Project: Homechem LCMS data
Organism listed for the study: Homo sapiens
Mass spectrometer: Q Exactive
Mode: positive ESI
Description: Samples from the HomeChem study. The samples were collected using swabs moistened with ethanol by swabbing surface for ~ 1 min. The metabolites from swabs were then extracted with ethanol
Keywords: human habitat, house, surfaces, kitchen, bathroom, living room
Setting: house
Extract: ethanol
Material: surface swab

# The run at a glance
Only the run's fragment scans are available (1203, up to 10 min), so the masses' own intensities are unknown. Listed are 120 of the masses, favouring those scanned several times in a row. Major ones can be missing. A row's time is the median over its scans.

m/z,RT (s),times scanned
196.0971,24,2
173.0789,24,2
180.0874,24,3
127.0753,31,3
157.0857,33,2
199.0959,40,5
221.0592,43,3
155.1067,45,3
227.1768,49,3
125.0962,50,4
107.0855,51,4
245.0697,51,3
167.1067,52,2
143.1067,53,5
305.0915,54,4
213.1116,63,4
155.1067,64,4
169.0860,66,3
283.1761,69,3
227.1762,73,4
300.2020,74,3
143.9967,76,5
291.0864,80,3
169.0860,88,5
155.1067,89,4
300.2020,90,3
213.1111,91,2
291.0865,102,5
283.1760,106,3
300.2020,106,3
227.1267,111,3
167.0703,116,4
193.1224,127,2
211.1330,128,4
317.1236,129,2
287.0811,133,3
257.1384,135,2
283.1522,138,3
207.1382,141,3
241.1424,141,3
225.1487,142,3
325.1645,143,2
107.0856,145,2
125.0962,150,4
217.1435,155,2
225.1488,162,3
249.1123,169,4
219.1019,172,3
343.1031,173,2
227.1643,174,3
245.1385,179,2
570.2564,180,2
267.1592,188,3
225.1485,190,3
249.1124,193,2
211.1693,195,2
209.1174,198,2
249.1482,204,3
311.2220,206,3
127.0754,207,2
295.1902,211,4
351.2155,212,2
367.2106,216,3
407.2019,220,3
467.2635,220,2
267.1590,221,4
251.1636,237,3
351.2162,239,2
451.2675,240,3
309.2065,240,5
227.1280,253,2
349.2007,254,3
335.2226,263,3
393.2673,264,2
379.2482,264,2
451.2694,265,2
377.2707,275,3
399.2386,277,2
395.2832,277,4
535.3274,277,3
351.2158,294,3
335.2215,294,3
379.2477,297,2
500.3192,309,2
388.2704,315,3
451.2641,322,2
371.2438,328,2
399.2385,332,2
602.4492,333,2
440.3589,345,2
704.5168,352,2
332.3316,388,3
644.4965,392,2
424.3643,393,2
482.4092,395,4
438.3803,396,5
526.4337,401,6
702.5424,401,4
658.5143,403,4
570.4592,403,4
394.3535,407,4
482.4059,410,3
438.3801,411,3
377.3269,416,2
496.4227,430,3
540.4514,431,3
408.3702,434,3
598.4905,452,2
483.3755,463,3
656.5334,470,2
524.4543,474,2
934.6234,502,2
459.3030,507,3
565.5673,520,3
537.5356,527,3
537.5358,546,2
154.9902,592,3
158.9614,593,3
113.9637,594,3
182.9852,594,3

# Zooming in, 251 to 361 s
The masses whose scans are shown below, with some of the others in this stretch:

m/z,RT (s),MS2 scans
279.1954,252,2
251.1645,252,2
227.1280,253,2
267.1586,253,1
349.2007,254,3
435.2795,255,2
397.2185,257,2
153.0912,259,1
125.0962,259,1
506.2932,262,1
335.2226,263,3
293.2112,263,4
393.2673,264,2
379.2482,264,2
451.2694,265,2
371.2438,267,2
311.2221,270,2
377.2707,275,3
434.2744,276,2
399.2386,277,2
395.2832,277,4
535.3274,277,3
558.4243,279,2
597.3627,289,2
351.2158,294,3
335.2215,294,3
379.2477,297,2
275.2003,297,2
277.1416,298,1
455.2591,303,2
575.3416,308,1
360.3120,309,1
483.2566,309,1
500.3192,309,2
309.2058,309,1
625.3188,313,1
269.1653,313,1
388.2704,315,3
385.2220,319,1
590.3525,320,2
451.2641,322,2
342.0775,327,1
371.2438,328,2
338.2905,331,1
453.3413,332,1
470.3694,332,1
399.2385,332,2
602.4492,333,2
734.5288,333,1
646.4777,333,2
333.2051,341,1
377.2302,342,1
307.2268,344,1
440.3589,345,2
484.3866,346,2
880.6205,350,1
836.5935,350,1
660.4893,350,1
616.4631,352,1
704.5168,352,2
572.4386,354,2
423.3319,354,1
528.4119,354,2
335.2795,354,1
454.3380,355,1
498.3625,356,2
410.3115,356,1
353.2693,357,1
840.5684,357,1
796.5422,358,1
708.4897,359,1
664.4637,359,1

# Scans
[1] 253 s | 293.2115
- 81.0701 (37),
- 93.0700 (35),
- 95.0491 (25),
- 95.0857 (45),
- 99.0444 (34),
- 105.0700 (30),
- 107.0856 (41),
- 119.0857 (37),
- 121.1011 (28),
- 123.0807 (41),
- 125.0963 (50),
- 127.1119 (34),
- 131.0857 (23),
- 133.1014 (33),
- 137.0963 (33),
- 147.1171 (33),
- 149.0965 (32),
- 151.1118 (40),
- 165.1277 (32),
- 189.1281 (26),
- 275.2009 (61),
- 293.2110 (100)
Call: Ion formula C18H29O3+; adduct and structure open. Class: Fatty Acyls.
Annotated peaks:
- 81.0701 C6H9+
- 93.0700 C7H9+
- 95.0491 C6H7O+ loss of C12H22O2
- 95.0857 C7H11+ loss of C11H18O3
- 99.0444 C5H7O2+ loss of C13H22O
- 105.0700 C8H9+ loss of C10H20O3
- 107.0856 C8H11+ loss of C10H18O3
- 119.0857 C9H11+ loss of C9H18O3
- 121.1011 C9H13+ loss of C9H16O3
- 123.0807 C8H11O+ loss of C10H18O2
- 125.0963 C8H13O+ loss of C10H16O2
- 127.1119 C8H15O+ loss of C10H14O2
- 131.0857 C10H11+ loss of C8H18O3
- 133.1014 C10H13+ loss of C8H16O3
- 137.0963 C9H13O+ loss of C9H16O2
- 147.1171 C11H15+ loss of C7H14O3
- 149.0965 C10H13O+ loss of C8H16O2
- 151.1118 C10H15O+ loss of C8H14O2
- 165.1277 C11H17O+ loss of C7H12O2
- 189.1281 C13H17O+ loss of C5H12O2
- 275.2009 C18H27O2+ loss of H2O
- 293.2110 C18H29O3+ precursor

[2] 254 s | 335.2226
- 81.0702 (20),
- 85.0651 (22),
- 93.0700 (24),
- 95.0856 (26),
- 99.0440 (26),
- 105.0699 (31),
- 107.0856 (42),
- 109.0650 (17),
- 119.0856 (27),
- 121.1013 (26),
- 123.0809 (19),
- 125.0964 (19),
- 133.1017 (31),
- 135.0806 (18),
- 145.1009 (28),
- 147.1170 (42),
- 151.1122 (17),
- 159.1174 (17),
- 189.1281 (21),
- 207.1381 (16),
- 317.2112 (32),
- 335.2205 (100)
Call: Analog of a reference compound (CC1=CC(=O)C(=O)C(C)CC(CO)C(C)CC2C=C(C)C2CC1); mass difference +15.9949, +O. Ion C20H31O4+, neutral C20H30O4. The formula is firmer than the structure.
Annotated peaks:
- 81.0702 C6H9+
- 85.0651 C5H9O+
- 93.0700 C7H9+
- 95.0856 C7H11+
- 105.0699 C8H9+
- 107.0856 C8H11+
- 109.0650 C7H9O+
- 119.0856 C9H11+
- 121.1013 C9H13+
- 123.0809 C8H11O+
- 125.0964 C8H13O+
- 133.1017 C10H13+
- 135.0806 C9H11O+
- 145.1009 C11H13+ loss of C9H18O4
- 147.1170 C11H15+ loss of C9H16O4
- 151.1122 C10H15O+ loss of C10H16O3
- 159.1174 C12H15+ loss of C8H16O4
- 189.1281 C13H17O+ loss of C7H14O3
- 335.2205 C20H31O4+ precursor

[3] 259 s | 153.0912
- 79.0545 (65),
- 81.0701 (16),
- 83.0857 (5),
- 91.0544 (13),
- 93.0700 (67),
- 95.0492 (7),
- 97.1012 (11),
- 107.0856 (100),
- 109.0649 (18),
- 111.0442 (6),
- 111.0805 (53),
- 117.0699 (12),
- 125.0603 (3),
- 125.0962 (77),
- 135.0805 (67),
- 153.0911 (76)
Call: Ion formula C9H13O2+; adduct and structure open.
Annotated peaks:
- 79.0545 C6H7+ loss of C3H6O2
- 81.0701 C6H9+ loss of C3H4O2
- 83.0857 C6H11+ loss of C3H2O2
- 91.0544 C7H7+ loss of C2H6O2
- 93.0700 C7H9+ loss of C2H4O2
- 95.0492 C6H7O+ loss of C3H6O
- 97.1012 C7H13+ loss of C2O2
- 107.0856 C8H11+ loss of CH2O2
- 109.0649 C7H9O+ loss of C2H4O
- 111.0442 C6H7O2+ loss of C3H6
- 111.0805 C7H11O+ loss of C2H2O
- 117.0699 C9H9+ loss of 2 H2O
- 125.0962 C8H13O+ loss of CO
- 135.0805 C9H11O+ loss of H2O
- 153.0911 C9H13O2+ precursor

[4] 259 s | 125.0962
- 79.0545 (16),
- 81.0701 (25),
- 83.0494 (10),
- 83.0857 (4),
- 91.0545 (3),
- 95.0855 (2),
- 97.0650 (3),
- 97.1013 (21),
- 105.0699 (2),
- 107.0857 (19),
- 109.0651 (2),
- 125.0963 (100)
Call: Ion formula C8H13O+; adduct and structure open.
Annotated peaks:
- 79.0545 C6H7+ loss of C2H6O
- 81.0701 C6H9+ loss of C2H4O
- 83.0494 C5H7O+ loss of C3H6
- 83.0857 C6H11+ loss of C2H2O
- 91.0545 C7H7+
- 95.0855 C7H11+ loss of CH2O
- 97.0650 C6H9O+ loss of C2H4
- 97.1013 C7H13+ loss of CO
- 107.0857 C8H11+ loss of H2O
- 109.0651 C7H9O+ loss of CH4
- 125.0963 C8H13O+ precursor

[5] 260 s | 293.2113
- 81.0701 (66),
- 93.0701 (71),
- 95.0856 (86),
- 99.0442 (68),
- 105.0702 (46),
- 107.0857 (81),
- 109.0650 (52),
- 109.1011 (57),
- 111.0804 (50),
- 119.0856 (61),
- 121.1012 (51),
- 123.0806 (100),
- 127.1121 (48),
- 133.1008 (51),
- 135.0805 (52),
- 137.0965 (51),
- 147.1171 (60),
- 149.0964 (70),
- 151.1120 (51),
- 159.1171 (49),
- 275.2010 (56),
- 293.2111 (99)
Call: Ion formula C18H29O3+; adduct and structure open.
Annotated peaks:
- 81.0701 C6H9+
- 93.0701 C7H9+
- 95.0856 C7H11+ loss of C11H18O3
- 99.0442 C5H7O2+ loss of C13H22O
- 105.0702 C8H9+ loss of C10H20O3
- 107.0857 C8H11+ loss of C10H18O3
- 109.0650 C7H9O+ loss of C11H20O2
- 109.1011 C8H13+ loss of C10H16O3
- 111.0804 C7H11O+ loss of C11H18O2
- 119.0856 C9H11+ loss of C9H18O3
- 121.1012 C9H13+ loss of C9H16O3
- 123.0806 C8H11O+ loss of C10H18O2
- 127.1121 C8H15O+ loss of C10H14O2
- 133.1008 C10H13+ loss of C8H16O3
- 135.0805 C9H11O+ loss of C9H18O2
- 137.0965 C9H13O+ loss of C9H16O2
- 147.1171 C11H15+ loss of C7H14O3
- 149.0964 C10H13O+ loss of C8H16O2
- 151.1120 C10H15O+ loss of C8H14O2
- 159.1171 C12H15+ loss of C6H14O3
- 275.2010 C18H27O2+ loss of H2O
- 293.2111 C18H29O3+ precursor

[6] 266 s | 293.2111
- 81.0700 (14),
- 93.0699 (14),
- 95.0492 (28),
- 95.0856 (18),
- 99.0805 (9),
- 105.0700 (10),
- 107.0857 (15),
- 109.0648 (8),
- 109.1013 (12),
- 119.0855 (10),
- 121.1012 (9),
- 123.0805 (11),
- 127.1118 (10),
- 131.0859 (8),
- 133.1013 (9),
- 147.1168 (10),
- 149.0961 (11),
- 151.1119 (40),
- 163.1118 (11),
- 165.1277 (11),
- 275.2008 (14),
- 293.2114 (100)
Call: Ion formula C18H29O3+; adduct and structure open.
Annotated peaks:
- 81.0700 C6H9+
- 93.0699 C7H9+
- 95.0492 C6H7O+ loss of C12H22O2
- 95.0856 C7H11+ loss of C11H18O3
- 99.0805 C6H11O+ loss of C12H18O2
- 105.0700 C8H9+ loss of C10H20O3
- 107.0857 C8H11+ loss of C10H18O3
- 109.0648 C7H9O+ loss of C11H20O2
- 109.1013 C8H13+ loss of C10H16O3
- 119.0855 C9H11+ loss of C9H18O3
- 121.1012 C9H13+ loss of C9H16O3
- 123.0805 C8H11O+ loss of C10H18O2
- 127.1118 C8H15O+ loss of C10H14O2
- 131.0859 C10H11+ loss of C8H18O3
- 133.1013 C10H13+ loss of C8H16O3
- 147.1168 C11H15+ loss of C7H14O3
- 149.0961 C10H13O+ loss of C8H16O2
- 151.1119 C10H15O+ loss of C8H14O2
- 163.1118 C11H15O+ loss of C7H14O2
- 165.1277 C11H17O+ loss of C7H12O2
- 275.2008 C18H27O2+ loss of H2O
- 293.2114 C18H29O3+ precursor

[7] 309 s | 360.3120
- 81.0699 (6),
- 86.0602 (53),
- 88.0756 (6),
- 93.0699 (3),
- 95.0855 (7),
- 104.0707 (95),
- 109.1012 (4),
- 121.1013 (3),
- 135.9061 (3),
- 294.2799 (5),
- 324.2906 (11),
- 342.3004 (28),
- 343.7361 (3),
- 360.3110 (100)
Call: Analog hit: 3-hydroxytetradecanoyl GABA | CCCCCCCCCCCC(O)CC(=O)NCCCC(=O)O | [M+H]+ | delta +30.0470 | +C2H6. That gives C20H41NO4 ([M+H]+). Treat the relationship as a lead only.
Annotated peaks:
- 81.0699 C6H9+
- 86.0602 C4H8NO+
- 93.0699 C7H9+
- 95.0855 C7H11+
- 104.0707 C4H10NO2+
- 109.1012 C8H13+
- 121.1013 C9H13+
- 324.2906 C20H38NO2+ loss of 2 H2O
- 342.3004 C20H40NO3+ loss of H2O
- 360.3110 C20H42NO4+ precursor

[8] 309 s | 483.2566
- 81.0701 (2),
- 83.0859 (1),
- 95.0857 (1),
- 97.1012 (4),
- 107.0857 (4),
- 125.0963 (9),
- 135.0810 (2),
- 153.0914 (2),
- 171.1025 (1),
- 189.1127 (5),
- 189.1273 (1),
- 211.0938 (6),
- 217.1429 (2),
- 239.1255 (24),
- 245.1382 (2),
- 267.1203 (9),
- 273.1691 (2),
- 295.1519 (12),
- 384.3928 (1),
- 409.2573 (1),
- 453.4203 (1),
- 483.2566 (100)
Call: Ion C23H40NaO9+, likely [M+Na]+ of C23H40O9; structure open.
Annotated peaks:
- 81.0701 C6H9+
- 83.0859 C6H11+
- 95.0857 C7H11+
- 97.1012 C7H13+
- 107.0857 C8H11+
- 125.0963 C8H13O+
- 135.0810 C9H11O+
- 153.0914 C9H13O2+
- 171.1025 C9H15O3+
- 189.1127 C9H17O4+
- 189.1273 C13H17O+
- 211.0938 C9H16NaO4+
- 217.1429 C11H21O4+
- 239.1255 C11H20NaO4+
- 245.1382 C12H21O5+
- 267.1203 C12H20NaO5+
- 273.1691 C14H25O5+
- 295.1519 C14H24NaO5+ loss of C9H16O4
- 409.2573 C21H38NaO6+ loss of C2H2O3
- 483.2566 C23H40NaO9+ precursor
Structure candidates for C23H40O9 [M+Na]+, most likely first:
- CCOC(=O)CCCCCCCC(=O)OCC(CO)OC(=O)CCCCCCCC(=O)O (in silico): 7%
- CCOC(=O)CCCCCCCC(=O)OCC(O)COC(=O)CCCCCCCC(=O)O (in silico): 3%
- none of these: 90%

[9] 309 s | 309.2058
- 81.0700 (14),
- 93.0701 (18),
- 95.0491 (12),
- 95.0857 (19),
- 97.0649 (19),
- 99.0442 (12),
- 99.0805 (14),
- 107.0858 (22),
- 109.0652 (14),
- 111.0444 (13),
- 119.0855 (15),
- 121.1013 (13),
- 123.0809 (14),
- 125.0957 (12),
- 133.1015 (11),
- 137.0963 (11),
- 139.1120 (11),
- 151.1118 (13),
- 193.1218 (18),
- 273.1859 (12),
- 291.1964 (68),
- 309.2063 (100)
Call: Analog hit: FA 18:2;O3 | [M+H-2H2O]+ | delta +15.9949 | +O. That gives C18H29O4+. The link is tentative.
Annotated peaks:
- 81.0700 C6H9+
- 93.0701 C7H9+
- 95.0491 C6H7O+
- 95.0857 C7H11+
- 97.0649 C6H9O+
- 99.0805 C6H11O+
- 107.0858 C8H11+
- 109.0652 C7H9O+
- 111.0444 C6H7O2+ loss of C12H22O2
- 119.0855 C9H11+ loss of C9H18O4
- 121.1013 C9H13+ loss of C9H16O4
- 123.0809 C8H11O+ loss of C10H18O3
- 125.0957 C8H13O+ loss of C10H16O3
- 133.1015 C10H13+ loss of C8H16O4
- 137.0963 C9H13O+ loss of C9H16O3
- 139.1120 C9H15O+ loss of C9H14O3
- 151.1118 C10H15O+ loss of C8H14O3
- 273.1859 C18H25O2+ loss of 2 H2O
- 291.1964 C18H27O3+ loss of H2O
- 309.2063 C18H29O4+ precursor

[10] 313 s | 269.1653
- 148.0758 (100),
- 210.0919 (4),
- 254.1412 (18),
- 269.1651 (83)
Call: Putatively Michler`s ketone (C17H20N2O, [M+H]+): CN(C)c1ccc(C(=O)c2ccc(N(C)C)cc2)cc1 Isomers are not excluded.
Annotated peaks:
- 148.0758 C9H10NO+ from *C(=O)c1ccc(N(C)C)cc1
- 210.0919 C14H12NO+ loss of C3H9N
- 254.1412 C16H18N2O+•
- 269.1651 C17H21N2O+ precursor

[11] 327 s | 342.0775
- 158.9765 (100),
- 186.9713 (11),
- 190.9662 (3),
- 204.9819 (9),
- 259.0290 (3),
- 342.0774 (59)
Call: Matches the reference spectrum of Propiconazole. Formula C15H17Cl2N3O2, ion [M+H]+, structure CCCC1COC(Cn2cncn2)(c2ccc(Cl)cc2Cl)O1.
Annotated peaks:
- 158.9765 C7H5Cl2+ loss of C8H13N3O2
- 186.9713 C8H5Cl2O+ loss of C7H13N3O
- 190.9662 C7H5Cl2O2+ loss of C8H13N3
- 204.9819 C8H7Cl2O2+ loss of C7H11N3
- 259.0290 C12H13Cl2O2+ from *C1(c2ccc(Cl)cc2Cl)OCC(CCC)O1
- 342.0774 C15H18Cl2N3O2+ precursor

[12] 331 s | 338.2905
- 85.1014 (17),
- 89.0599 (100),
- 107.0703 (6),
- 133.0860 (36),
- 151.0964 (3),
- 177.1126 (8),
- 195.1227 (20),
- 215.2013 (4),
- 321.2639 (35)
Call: Ion C17H40NO5+, likely [M+NH4]+ of C17H36O5; structure open.
Annotated peaks:
- 85.1014 C6H13+
- 107.0703 C4H11O3+
- 195.1227 C8H19O5+ loss of C9H21N
- 321.2639 C17H37O5+ loss of NH3
Structure candidates for C17H36O5 [M+NH4]+, most likely first:
- 2-[2-[2-(2-nonoxyethoxy)ethoxy]ethoxy]ethanol, CCCCCCCCCOCCOCCOCCOCCO: 34%
- 2-[2-[2-[2-(7-methyloctoxy)ethoxy]ethoxy]ethoxy]ethanol, CC(C)CCCCCCOCCOCCOCCOCCO: 6%
- none of these: 60%

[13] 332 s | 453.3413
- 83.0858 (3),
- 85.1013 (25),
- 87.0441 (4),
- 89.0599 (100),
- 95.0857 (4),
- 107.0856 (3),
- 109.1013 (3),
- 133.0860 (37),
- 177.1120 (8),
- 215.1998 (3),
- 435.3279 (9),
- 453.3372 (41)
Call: Tentative composition C23H49O8+.
Annotated peaks:
- 85.1013 C6H13+
- 87.0441 C4H7O2+
- 89.0599 C4H9O2+
- 133.0860 C6H13O3+
- 177.1120 C8H17O4+
- 453.3372 C23H49O8+ precursor
Structure candidates for C23H48O8 [M+H]+, most likely first:
- CCCCCCCCCOCCOCCOCCOCCOCCOCCOCCO: 37%
- none of these: 63%

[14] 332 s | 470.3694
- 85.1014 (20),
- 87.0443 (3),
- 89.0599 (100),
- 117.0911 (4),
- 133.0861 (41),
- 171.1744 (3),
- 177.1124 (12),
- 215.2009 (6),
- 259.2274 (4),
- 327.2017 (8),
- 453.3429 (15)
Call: Tentatively CCCCCCCCCOCCOCCOCCOCCOCCOCCOCCO (C23H48O8, [M+NH4]+).
Annotated peaks:
- 85.1014 C6H13+
- 89.0599 C4H9O2+
- 133.0861 C6H13O3+
- 177.1124 C8H17O4+
- 215.2009 C13H27O2+
- 327.2017 C14H31O8+ loss of C9H21N
- 453.3429 C23H49O8+ loss of NH3
Structure candidates for C23H48O8 [M+NH4]+, most likely first:
- CCCCCCCCCOCCOCCOCCOCCOCCOCCOCCO: 62%
- none of these: 38%

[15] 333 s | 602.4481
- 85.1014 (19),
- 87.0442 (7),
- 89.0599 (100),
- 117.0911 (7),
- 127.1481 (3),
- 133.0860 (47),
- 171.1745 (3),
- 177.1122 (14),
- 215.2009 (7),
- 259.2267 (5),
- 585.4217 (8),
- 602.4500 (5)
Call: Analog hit: Polidocanol | CCCCCCCCCCCCOCCOCCOCCOCCOCCOCCOCCOCCOCCO | [M+NH4]+ | delta +1.9793 | +O -CH2. That gives C29H60O11 ([M+NH4]+). The link is tentative.
Annotated peaks:
- 85.1014 C6H13+
- 87.0442 C4H7O2+
- 89.0599 C4H9O2+
- 117.0911 C6H13O2+
- 127.1481 C9H19+
- 133.0860 C6H13O3+
- 171.1745 C11H23O+
- 177.1122 C8H17O4+
- 215.2009 C13H27O2+
- 259.2267 C15H31O3+
- 585.4217 C29H61O11+ loss of NH3
- 602.4500 C29H64NO11+ precursor

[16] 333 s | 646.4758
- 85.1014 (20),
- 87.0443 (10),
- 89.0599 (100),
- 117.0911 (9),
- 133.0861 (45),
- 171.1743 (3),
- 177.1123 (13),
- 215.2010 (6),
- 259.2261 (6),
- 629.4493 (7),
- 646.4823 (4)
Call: Level 3: related to the [M+NH4]+ ion of Polidocanol, CCCCCCCCCCCCOCCOCCOCCOCCOCCOCCOCCOCCOCCO, with +CH2O2 (+46.0055 Da). Likely C31H64O12, observed as [M+NH4]+. The scaffold is a hypothesis.
Annotated peaks:
- 85.1014 C6H13+
- 87.0443 C4H7O2+
- 89.0599 C4H9O2+
- 117.0911 C6H13O2+
- 133.0861 C6H13O3+
- 177.1123 C8H17O4+
- 215.2010 C13H27O2+
- 259.2261 C15H31O3+
- 629.4493 C31H65O12+ loss of NH3

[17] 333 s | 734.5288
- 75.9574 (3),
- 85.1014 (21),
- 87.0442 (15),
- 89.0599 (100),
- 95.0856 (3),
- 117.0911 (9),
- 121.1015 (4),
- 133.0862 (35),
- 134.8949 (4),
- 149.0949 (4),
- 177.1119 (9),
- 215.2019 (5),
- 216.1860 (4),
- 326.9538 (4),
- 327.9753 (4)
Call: Ion C35H76NO14+, likely [M+NH4]+ of C35H72O14; structure open.
Annotated peaks:
- 85.1014 C6H13+
- 87.0442 C4H7O2+
- 89.0599 C4H9O2+
- 117.0911 C6H13O2+
- 121.1015 C9H13+
- 133.0862 C6H13O3+
- 177.1119 C8H17O4+
Structure candidates for C35H72O14 [M+NH4]+, most likely first:
- CCCCCCCCCOCCOCCOCCOCCOCCOCCOCCOCCOCCOCCOCCOCCOCCO: 48%
- none of these: 52%

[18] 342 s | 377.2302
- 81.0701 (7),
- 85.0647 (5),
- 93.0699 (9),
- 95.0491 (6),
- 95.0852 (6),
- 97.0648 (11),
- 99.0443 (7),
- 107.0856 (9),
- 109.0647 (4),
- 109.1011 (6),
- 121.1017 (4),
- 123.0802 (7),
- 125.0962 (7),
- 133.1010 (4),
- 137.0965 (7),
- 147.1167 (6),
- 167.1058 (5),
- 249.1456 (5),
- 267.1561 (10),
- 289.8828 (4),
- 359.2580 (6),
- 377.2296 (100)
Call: Ion formula C20H34NaO5+; adduct and structure open. Another ion of the same compound would help confirm this.
Annotated peaks:
- 81.0701 C6H9+
- 85.0647 C5H9O+
- 93.0699 C7H9+
- 95.0491 C6H7O+
- 95.0852 C7H11+
- 97.0648 C6H9O+
- 99.0443 C5H7O2+
- 107.0856 C8H11+
- 109.0647 C7H9O+
- 109.1011 C8H13+
- 121.1017 C9H13+
- 123.0802 C8H11O+
- 125.0962 C8H13O+
- 133.1010 C10H13+
- 137.0965 C9H13O+
- 147.1167 C11H15+
- 167.1058 C10H15O2+
- 249.1456 C13H22NaO3+ loss of C7H12O2
- 267.1561 C13H24NaO4+ loss of C7H10O
- 377.2296 C20H34NaO5+ precursor

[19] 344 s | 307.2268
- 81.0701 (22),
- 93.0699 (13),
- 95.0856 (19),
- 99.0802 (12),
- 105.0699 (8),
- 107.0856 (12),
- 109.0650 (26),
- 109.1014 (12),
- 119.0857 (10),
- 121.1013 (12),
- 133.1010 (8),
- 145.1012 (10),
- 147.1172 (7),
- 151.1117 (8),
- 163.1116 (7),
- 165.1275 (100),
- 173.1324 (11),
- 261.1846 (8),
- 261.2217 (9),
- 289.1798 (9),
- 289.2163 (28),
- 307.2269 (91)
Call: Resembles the [M+H-H2O]+ spectrum of FA 18:3;O (m/z 277.2162); the precursor differs by +CH2O. Ion formula C19H31O3+. The formula is firmer than the structure.
Annotated peaks:
- 81.0701 C6H9+
- 93.0699 C7H9+
- 95.0856 C7H11+
- 105.0699 C8H9+
- 107.0856 C8H11+
- 109.0650 C7H9O+ loss of C12H22O2
- 109.1014 C8H13+ loss of C11H18O3
- 119.0857 C9H11+ loss of C10H20O3
- 121.1013 C9H13+ loss of C10H18O3
- 133.1010 C10H13+ loss of C9H18O3
- 145.1012 C11H13+ loss of C8H18O3
- 147.1172 C11H15+ loss of C8H16O3
- 151.1117 C10H15O+ loss of C9H16O2
- 163.1116 C11H15O+ loss of C8H16O2
- 165.1275 C11H17O+ loss of C8H14O2
- 261.1846 C17H25O2+ loss of C2H6O
- 289.2163 C19H29O2+ loss of H2O
- 307.2269 C19H31O3+ precursor

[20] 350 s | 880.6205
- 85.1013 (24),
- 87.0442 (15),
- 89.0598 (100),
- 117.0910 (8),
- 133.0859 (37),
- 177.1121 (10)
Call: Ion C42H90NO17+, likely [M+NH4]+ of C42H86O17; structure open.
Annotated peaks:
- 85.1013 C6H13+
- 87.0442 C4H7O2+
- 89.0598 C4H9O2+
- 117.0910 C6H13O2+
- 133.0859 C6H13O3+
- 177.1121 C8H17O4+

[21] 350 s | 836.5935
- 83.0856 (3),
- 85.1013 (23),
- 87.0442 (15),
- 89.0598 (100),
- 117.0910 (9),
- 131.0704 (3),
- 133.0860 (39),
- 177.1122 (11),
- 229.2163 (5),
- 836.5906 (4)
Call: Ion C40H86NO16+, likely [M+NH4]+ of C40H82O16; structure open.
Annotated peaks:
- 85.1013 C6H13+
- 87.0442 C4H7O2+
- 89.0598 C4H9O2+
- 117.0910 C6H13O2+
- 133.0860 C6H13O3+
- 177.1122 C8H17O4+
- 229.2163 C14H29O2+
- 836.5906 C40H86NO16+ precursor
Structure candidates for C40H82O16 [M+NH4]+, most likely first:
- CCCCCCCCCCOCCOCCOCCOCCOCCOCCOCCOCCOCCOCCOCCOCCOCCOCCOCCO: 43%
- none of these: 57%

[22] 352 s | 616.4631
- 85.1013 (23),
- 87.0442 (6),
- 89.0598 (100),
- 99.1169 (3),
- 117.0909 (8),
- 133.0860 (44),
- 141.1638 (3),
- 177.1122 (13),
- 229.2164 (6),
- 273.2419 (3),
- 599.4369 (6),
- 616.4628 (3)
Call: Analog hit: Polidocanol | CCCCCCCCCCCCOCCOCCOCCOCCOCCOCCOCCOCCOCCO | [M+NH4]+ | delta +15.9949 | +O. So [M+NH4]+ of C30H62O11. Suggests an extra oxygen (hydroxylated or oxidized form). Treat the relationship as a lead only.
Annotated peaks:
- 85.1013 C6H13+
- 87.0442 C4H7O2+
- 89.0598 C4H9O2+
- 99.1169 C7H15+
- 117.0909 C6H13O2+
- 133.0860 C6H13O3+
- 177.1122 C8H17O4+
- 229.2164 C14H29O2+
- 273.2419 C16H33O3+
- 599.4369 C30H63O11+ loss of NH3
- 616.4628 C30H66NO11+ precursor

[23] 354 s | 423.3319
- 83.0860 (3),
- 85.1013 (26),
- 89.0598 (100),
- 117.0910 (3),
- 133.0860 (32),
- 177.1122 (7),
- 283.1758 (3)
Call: Ion formula C22H47O7+; adduct and structure open.
Annotated peaks:
- 85.1013 C6H13+
- 89.0598 C4H9O2+
- 133.0860 C6H13O3+
- 177.1122 C8H17O4+

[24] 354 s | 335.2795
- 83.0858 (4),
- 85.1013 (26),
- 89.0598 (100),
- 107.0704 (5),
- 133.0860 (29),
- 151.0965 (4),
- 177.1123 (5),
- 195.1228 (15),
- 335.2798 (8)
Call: Ion formula C18H39O5+; adduct and structure open.
Annotated peaks:
- 85.1013 C6H13+
- 107.0704 C4H11O3+
- 151.0965 C6H15O4+ loss of C12H24O
- 195.1228 C8H19O5+ loss of C10H20
- 335.2798 C18H39O5+ precursor

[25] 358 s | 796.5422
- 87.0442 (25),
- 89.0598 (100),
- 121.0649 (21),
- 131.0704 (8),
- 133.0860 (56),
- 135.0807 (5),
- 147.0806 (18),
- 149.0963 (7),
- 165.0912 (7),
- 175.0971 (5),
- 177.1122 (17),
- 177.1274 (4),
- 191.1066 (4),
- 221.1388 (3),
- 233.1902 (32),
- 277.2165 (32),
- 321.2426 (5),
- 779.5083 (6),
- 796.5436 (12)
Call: Ion C40H78NO14+, likely [M+NH4]+ of C40H74O14; structure open.
Annotated peaks:
- 87.0442 C4H7O2+
- 89.0598 C4H9O2+
- 121.0649 C8H9O+
- 131.0704 C6H11O3+
- 133.0860 C6H13O3+
- 135.0807 C9H11O+
- 147.0806 C10H11O+
- 149.0963 C10H13O+
- 165.0912 C10H13O2+
- 175.0971 C8H15O4+
- 177.1122 C8H17O4+
- 191.1066 C12H15O2+
- 233.1902 C16H25O+
- 277.2165 C18H29O2+
- 321.2426 C20H33O3+
- 796.5436 C40H78NO14+ precursor
Structure candidates for C40H74O14 [M+NH4]+, most likely first:
- Triton X-100.13, CC(C)(C)CC(C)(C)c1ccc(OCCOCCOCCOCCOCCOCCOCCOCCOCCOCCOCCOCCOCCO)cc1: 48%
- CCCCCCCCc1ccc(OCCOCCOCCOCCOCCOCCOCCOCCOCCOCCOCCOCCOCCO)cc1: 15%
- none of these: 37%

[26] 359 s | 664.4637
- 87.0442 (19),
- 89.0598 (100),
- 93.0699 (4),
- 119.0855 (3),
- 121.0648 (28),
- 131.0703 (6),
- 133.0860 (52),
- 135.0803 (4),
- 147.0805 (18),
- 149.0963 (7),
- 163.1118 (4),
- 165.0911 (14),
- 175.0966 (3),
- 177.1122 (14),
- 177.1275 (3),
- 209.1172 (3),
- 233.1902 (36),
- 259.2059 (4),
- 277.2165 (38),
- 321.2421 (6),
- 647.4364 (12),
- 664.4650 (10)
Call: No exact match. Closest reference: Nonoxynol-9, CCCCCCCCCc1ccc(OCCOCCOCCOCCOCCOCCOCCOCCOCCO)cc1 ([M+NH4]+ 634.4525), shifted by +30.0106 (+CH2O). That gives C34H62O11 ([M+NH4]+). The link is tentative.
Annotated peaks:
- 87.0442 C4H7O2+
- 89.0598 C4H9O2+
- 93.0699 C7H9+
- 119.0855 C9H11+
- 121.0648 C8H9O+
- 131.0703 C6H11O3+
- 133.0860 C6H13O3+
- 135.0803 C9H11O+
- 147.0805 C10H11O+
- 149.0963 C10H13O+
- 163.1118 C11H15O+
- 165.0911 C10H13O2+
- 175.0966 C8H15O4+
- 177.1122 C8H17O4+
- 209.1172 C12H17O3+
- 277.2165 C18H29O2+
- 321.2421 C20H33O3+
- 647.4364 C34H63O11+ loss of NH3
- 664.4650 C34H66NO11+ precursor

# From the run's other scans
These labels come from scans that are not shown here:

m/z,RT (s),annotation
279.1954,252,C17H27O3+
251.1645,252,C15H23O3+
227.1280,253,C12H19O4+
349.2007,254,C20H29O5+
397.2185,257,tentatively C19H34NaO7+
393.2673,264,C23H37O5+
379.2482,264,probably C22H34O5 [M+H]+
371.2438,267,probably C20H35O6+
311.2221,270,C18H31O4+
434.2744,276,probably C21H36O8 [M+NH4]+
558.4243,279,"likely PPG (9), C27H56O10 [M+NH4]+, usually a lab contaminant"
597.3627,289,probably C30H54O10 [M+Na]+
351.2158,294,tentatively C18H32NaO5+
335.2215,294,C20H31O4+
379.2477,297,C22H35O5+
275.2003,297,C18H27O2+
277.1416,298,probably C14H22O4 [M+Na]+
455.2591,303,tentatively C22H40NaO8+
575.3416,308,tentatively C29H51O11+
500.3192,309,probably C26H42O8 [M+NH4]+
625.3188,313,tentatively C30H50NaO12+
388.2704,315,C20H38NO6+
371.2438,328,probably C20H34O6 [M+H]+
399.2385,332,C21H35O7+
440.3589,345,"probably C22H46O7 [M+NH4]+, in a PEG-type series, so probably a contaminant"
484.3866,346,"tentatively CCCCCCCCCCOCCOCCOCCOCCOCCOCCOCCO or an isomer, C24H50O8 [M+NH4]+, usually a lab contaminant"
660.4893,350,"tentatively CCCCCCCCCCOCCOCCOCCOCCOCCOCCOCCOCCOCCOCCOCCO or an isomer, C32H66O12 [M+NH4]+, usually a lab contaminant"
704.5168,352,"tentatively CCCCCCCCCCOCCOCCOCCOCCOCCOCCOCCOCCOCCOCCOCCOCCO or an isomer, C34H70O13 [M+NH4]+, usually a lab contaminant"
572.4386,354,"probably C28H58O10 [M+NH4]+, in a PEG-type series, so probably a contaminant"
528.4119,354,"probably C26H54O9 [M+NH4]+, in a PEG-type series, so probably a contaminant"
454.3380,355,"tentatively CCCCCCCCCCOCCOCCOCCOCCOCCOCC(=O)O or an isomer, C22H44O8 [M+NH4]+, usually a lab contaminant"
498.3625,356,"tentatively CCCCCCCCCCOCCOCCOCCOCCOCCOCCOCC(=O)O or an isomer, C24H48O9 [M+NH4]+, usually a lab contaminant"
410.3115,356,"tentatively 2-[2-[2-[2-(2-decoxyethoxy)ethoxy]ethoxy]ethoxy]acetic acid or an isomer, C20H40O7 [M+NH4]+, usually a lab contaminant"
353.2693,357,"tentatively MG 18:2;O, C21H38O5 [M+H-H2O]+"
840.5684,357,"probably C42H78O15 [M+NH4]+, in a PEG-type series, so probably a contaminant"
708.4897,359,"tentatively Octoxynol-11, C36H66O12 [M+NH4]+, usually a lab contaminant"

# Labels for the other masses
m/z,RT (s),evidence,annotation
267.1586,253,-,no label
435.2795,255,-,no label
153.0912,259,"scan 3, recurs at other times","C9H13O2+ (perhaps background, or a peak's tail)"
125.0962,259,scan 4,C8H13O+
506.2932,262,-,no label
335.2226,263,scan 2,C20H31O4+
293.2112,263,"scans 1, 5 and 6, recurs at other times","C18H29O3+ (perhaps background, or a peak's tail)"
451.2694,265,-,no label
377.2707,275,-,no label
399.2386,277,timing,probably [M+H-H2O]+ of the molecule that gives 434.2744 (C21H36O8)
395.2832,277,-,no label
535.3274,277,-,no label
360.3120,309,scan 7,probably C20H41NO4 [M+H]+
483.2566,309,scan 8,probably C23H40O9 [M+Na]+
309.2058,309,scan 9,C18H29O4+
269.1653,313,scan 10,"putatively Michler`s ketone, C17H20N2O [M+H]+, usually a lab contaminant"
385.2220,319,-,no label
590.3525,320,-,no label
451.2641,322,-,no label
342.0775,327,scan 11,"putatively Propiconazole, C15H17Cl2N3O2 [M+H]+"
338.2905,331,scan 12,"probably C17H36O5 [M+NH4]+, in a PEG-type series, so probably a contaminant"
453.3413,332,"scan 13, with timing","probably [M+H]+ of the molecule that gives 470.3694 (tentatively CCCCCCCCCOCCOCCOCCOCCOCCOCCOCCO), usually a lab contaminant"
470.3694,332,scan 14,"tentatively CCCCCCCCCOCCOCCOCCOCCOCCOCCOCCO, C23H48O8 [M+NH4]+, usually a lab contaminant"
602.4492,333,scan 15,"probably C29H60O11 [M+NH4]+, in a PEG-type series, so probably a contaminant"
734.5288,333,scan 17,"probably C35H72O14 [M+NH4]+, in a PEG-type series, so probably a contaminant"
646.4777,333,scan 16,"probably C31H64O12 [M+NH4]+, in a PEG-type series, so probably a contaminant"
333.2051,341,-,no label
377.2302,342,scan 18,probably C20H34NaO5+
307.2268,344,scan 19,C19H31O3+
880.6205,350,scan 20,"probably C42H86O17 [M+NH4]+, in a PEG-type series, so probably a contaminant"
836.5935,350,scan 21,"probably C40H82O16 [M+NH4]+, in a PEG-type series, so probably a contaminant"
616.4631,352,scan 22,"probably C30H62O11 [M+NH4]+, in a PEG-type series, so probably a contaminant"
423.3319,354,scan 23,C22H47O7+
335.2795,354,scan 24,C18H39O5+
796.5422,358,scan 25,"probably C40H74O14 [M+NH4]+, in a PEG-type series, so probably a contaminant"
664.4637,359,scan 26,"probably C34H62O11 [M+NH4]+, in a PEG-type series, so probably a contaminant"

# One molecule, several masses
- At 276 s, 2 masses probably come from one molecule, C21H36O8: 434.2744 [M+NH4]+ and 399.2386 [M+H-H2O]+.
- At 332 s, 2 masses probably come from one molecule, tentatively CCCCCCCCCOCCOCCOCCOCCOCCOCCOCCO (C23H48O8), usually a lab contaminant: 470.3694 [M+NH4]+ and 453.3413 [M+H]+.